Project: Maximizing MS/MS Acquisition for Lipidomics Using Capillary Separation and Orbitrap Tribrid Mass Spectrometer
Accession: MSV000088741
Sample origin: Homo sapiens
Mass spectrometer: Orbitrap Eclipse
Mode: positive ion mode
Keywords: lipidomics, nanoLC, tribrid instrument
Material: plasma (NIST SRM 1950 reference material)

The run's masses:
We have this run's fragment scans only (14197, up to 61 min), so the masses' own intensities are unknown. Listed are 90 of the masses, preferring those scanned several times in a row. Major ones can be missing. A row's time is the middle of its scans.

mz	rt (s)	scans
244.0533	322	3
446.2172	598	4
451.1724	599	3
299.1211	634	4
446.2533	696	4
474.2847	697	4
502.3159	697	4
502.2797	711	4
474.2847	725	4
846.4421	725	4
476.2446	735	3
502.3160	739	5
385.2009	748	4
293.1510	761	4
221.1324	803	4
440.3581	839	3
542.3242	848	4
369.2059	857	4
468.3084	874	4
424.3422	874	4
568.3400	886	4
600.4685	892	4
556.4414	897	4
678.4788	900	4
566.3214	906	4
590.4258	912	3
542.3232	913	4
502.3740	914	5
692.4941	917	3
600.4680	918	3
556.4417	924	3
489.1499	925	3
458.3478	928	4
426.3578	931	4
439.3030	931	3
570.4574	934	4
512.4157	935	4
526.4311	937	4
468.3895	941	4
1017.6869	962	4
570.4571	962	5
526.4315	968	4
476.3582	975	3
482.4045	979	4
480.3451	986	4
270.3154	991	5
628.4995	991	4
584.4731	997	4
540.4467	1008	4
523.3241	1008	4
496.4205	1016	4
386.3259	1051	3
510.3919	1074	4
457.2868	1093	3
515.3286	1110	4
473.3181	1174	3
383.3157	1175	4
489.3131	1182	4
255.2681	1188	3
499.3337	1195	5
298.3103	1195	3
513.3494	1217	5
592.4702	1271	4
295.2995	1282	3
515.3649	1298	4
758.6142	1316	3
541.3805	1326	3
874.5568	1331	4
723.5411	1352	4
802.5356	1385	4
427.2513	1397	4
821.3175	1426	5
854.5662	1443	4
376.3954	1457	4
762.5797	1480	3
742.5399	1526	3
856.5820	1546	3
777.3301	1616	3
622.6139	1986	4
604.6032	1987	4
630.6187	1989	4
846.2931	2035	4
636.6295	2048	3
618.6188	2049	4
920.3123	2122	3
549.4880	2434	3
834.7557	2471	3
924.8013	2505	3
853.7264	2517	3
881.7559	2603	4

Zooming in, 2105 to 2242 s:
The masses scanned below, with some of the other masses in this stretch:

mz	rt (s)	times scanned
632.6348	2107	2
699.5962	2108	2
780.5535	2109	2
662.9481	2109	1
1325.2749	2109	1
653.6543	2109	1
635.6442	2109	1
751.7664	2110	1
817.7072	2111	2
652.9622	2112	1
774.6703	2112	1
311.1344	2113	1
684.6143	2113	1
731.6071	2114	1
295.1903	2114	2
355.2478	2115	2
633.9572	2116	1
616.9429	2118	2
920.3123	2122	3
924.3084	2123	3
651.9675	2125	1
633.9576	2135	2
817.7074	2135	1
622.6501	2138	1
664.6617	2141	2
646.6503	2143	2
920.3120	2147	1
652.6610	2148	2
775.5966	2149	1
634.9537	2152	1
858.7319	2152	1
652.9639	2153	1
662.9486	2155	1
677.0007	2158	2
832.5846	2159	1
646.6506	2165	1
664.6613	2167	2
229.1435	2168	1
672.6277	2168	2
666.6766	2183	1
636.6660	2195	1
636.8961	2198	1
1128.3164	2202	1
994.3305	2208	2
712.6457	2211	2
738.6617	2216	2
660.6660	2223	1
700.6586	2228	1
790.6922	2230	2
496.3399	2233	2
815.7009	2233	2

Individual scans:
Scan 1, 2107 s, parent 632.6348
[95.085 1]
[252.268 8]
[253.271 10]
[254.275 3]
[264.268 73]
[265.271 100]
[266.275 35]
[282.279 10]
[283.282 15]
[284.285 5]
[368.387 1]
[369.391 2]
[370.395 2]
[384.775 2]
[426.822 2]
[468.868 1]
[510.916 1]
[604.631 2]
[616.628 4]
The ion is C42H82NO2+. A better scan would help confirm this. Much of the strong signal is not assigned to this ion.

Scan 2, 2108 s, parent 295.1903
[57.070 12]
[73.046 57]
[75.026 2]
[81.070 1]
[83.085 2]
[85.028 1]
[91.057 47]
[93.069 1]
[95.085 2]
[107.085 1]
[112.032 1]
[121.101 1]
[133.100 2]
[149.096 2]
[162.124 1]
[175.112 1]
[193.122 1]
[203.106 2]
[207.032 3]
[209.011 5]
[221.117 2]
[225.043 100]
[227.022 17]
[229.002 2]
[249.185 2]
Reads as siloxane background ion. (p = 0.95)

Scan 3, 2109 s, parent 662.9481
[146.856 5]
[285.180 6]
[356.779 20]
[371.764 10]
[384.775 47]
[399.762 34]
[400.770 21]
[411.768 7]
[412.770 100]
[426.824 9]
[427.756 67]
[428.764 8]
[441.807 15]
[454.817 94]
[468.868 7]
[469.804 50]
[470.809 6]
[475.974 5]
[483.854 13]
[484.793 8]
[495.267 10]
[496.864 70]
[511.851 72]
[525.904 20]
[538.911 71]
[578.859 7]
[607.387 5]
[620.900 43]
Reads as inorganic or metal-containing ion. (p = 0.80)

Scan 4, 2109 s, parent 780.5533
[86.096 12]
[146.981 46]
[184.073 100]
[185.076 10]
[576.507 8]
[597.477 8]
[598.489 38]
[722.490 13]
Ion formula probably C42H80NNaO8P+. (p = 0.62). Likely class: Glycerophospholipids.
Annotated peaks: m/z 86.096 C5H12N+; m/z 146.981 C2H5NaO4P+

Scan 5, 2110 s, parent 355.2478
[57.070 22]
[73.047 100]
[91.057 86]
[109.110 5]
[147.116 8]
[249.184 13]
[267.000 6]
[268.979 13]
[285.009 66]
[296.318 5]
Reads as siloxane background ion. (p = 0.95)

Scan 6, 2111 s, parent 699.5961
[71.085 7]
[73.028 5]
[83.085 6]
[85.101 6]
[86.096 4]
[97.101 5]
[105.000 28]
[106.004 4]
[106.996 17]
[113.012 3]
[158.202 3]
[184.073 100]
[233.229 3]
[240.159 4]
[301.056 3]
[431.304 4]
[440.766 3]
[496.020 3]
Low-mass fragments fit 85.101 C6H13+, 83.085 C6H11+, 71.085 C5H11+.

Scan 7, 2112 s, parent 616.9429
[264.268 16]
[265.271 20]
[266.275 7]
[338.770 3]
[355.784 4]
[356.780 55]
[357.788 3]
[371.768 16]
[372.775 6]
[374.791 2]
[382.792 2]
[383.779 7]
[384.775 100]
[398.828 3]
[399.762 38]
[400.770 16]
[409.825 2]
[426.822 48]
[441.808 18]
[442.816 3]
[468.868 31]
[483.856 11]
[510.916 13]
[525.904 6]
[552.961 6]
Reads as inorganic or metal-containing ion. (p = 0.80)

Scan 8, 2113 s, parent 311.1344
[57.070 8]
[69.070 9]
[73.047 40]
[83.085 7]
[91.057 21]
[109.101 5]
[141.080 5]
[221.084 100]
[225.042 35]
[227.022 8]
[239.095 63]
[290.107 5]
Reads as siloxane background ion. (p = 0.95)

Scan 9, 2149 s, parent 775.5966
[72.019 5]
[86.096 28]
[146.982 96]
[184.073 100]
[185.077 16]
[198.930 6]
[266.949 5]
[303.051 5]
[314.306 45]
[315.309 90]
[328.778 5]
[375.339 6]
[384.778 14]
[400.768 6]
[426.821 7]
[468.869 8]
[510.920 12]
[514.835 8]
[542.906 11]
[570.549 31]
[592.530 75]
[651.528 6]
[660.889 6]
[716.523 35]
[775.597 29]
A weak lead: PC 34:2, C42H80NO8P, [M+NH4]+. (p = 0.61).
Annotated peaks: m/z 86.096 C5H12N+; m/z 184.073 C5H15NO4P+; m/z 314.306 C19H40NO2+; m/z 592.530 C37H70NO4+; m/z 775.597 C42H84N2O8P+ (precursor)

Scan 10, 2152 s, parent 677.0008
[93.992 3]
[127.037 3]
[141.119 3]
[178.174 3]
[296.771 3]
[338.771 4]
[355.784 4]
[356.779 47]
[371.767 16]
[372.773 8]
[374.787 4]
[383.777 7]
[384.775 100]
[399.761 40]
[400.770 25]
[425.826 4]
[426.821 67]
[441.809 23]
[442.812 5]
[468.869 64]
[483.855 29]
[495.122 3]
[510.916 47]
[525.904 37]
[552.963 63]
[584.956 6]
Reads as inorganic or metal-containing ion. (p = 0.80)

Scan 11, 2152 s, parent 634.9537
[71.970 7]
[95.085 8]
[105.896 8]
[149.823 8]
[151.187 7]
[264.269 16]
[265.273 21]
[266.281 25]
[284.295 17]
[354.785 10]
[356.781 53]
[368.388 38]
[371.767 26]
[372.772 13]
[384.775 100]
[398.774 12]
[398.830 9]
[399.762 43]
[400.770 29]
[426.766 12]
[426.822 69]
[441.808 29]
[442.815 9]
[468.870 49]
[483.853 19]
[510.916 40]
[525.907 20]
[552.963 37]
Reads as inorganic or metal-containing ion. (p = 0.80)

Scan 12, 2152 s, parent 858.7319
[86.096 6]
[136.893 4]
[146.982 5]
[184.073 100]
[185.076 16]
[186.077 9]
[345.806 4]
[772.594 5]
A weak lead: PC O-42:1, C50H100NO7P, [M+H]+. A better scan would help confirm this. (p = 0.69).
Annotated peaks: m/z 86.096 C5H12N+; m/z 184.073 C5H15NO4P+

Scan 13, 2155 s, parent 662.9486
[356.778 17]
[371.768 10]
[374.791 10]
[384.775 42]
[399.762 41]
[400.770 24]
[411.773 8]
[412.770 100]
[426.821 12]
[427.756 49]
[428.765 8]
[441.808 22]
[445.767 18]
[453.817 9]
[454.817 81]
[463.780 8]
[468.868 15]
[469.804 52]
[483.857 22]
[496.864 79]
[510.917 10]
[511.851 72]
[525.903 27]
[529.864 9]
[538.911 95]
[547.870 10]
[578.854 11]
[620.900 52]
Reads as inorganic or metal-containing ion. (p = 0.80)

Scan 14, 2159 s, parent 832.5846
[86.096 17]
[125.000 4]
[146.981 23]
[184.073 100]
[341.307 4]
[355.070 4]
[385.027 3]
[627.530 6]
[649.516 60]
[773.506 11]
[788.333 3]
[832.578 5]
Ion formula probably C46H84NNaO8P+. (p = 0.61). Likely class: Glycerophospholipids.
Annotated peaks: m/z 86.096 C5H12N+; m/z 146.981 C2H5NaO4P+; m/z 627.530 C39H72NaO4+; m/z 773.506 C43H75NaO8P+ (loss of C3H9N); m/z 832.578 C46H84NNaO8P+ (precursor)

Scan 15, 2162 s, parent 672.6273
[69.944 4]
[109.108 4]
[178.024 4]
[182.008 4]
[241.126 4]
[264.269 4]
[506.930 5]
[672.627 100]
Ion formula probably C42H83NNaO3+. Another ion of the same compound would help confirm this.

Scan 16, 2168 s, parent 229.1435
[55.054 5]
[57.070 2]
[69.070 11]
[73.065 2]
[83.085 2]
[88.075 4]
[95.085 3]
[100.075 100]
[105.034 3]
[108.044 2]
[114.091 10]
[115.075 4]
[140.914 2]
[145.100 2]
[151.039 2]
Ion formula probably C12H21O4+. Another ion of the same compound would help confirm this. Much of the strong signal is not assigned to this ion.

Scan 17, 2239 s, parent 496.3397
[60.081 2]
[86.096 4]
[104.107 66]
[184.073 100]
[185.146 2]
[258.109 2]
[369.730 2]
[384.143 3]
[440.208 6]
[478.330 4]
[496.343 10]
Level 3: LPC 16:0 | C24H50NO7P | [M+H]+.
Annotated peaks: m/z 86.096 C5H12N+; m/z 104.107 C5H14NO+; m/z 184.073 C5H15NO4P+; m/z 496.343 C24H51NO7P+ (precursor)

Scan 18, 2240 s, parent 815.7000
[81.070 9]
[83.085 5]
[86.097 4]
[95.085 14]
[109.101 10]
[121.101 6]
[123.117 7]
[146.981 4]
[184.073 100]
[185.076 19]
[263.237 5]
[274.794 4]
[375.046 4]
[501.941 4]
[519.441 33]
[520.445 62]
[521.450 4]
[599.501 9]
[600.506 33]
[M+H]+ of PE-Cer 45:1;O2, C47H95N2O6P. (p = 0.98).
Annotated peaks: m/z 81.070 C6H9+; m/z 83.085 C6H11+; m/z 86.097 C5H12N+; m/z 95.085 C7H11+; m/z 109.101 C8H13+; m/z 121.101 C9H13+; m/z 123.117 C9H15+; m/z 184.073 C5H15NO4P+; m/z 263.237 C18H31O+

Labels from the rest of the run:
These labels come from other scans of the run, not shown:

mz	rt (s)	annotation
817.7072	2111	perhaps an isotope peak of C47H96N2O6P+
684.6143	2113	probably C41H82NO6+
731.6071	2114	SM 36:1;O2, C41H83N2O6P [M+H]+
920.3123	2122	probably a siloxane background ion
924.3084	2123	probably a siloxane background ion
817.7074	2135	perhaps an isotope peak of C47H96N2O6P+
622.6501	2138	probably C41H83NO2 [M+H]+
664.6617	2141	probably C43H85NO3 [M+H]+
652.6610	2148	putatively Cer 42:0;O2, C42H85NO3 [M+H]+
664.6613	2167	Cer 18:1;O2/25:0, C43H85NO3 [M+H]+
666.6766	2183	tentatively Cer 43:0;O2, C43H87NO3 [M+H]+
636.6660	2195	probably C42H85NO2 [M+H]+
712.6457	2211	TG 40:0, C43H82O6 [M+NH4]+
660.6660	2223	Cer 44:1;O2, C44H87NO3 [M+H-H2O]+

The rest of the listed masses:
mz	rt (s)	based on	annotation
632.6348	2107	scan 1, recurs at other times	probably C42H82NO2+ (the spectrum may be mixed) (perhaps background, or a peak's tail)
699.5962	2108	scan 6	not assigned
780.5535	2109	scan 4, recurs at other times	tentatively C42H80NNaO8P+ (perhaps background, or a peak's tail)
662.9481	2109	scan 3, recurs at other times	probably an inorganic or metal-containing ion (perhaps background, or a peak's tail)
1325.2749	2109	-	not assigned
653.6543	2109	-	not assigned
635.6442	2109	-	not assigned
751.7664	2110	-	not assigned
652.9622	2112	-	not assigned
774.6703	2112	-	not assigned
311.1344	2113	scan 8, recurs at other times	probably a siloxane background ion (perhaps background, or a peak's tail)
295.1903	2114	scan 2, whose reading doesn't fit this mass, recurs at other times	not assigned (perhaps background, or a peak's tail)
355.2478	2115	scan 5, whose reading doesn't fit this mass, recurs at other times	not assigned (perhaps background, or a peak's tail)
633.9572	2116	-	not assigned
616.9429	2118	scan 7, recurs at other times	probably an inorganic or metal-containing ion (perhaps background, or a peak's tail)
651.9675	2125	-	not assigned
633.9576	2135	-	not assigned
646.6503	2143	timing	probably [M+H-H2O]+ of the molecule that gives 664.6617 (C43H85NO3)
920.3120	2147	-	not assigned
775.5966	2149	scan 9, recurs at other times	tentatively PC 34:2, C42H80NO8P [M+NH4]+ (perhaps background, or a peak's tail)
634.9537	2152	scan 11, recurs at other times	probably an inorganic or metal-containing ion (perhaps background, or a peak's tail)
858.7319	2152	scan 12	tentatively PC O-42:1, C50H100NO7P [M+H]+
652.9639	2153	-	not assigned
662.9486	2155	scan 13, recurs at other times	probably an inorganic or metal-containing ion (perhaps background, or a peak's tail)
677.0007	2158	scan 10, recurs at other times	probably an inorganic or metal-containing ion (perhaps background, or a peak's tail)
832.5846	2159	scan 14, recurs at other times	tentatively C46H84NNaO8P+ (perhaps background, or a peak's tail)
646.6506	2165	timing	probably [M+H-H2O]+ of the molecule that gives 664.6613 (Cer 18:1;O2/25:0)
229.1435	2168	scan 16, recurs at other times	tentatively C12H21O4+ (the spectrum may be mixed) (perhaps background, or a peak's tail)
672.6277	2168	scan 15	tentatively C42H83NNaO3+
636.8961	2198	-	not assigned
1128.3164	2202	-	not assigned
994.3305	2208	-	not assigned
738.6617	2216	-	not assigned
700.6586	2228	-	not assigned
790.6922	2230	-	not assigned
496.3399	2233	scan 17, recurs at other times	LPC 16:0, C24H50NO7P [M+H]+ (perhaps background, or a peak's tail)
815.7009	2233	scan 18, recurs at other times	PE-Cer 45:1;O2, C47H95N2O6P [M+H]+ (perhaps background, or a peak's tail)

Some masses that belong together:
- At 2141 s, 2 masses probably come from one molecule, C43H85NO3: 664.6617 [M+H]+ and 646.6503 [M+H-H2O]+.
- At 2167 s, 2 masses probably come from one molecule, Cer 18:1;O2/25:0 (C43H85NO3): 664.6613 [M+H]+ and 646.6506 [M+H-H2O]+.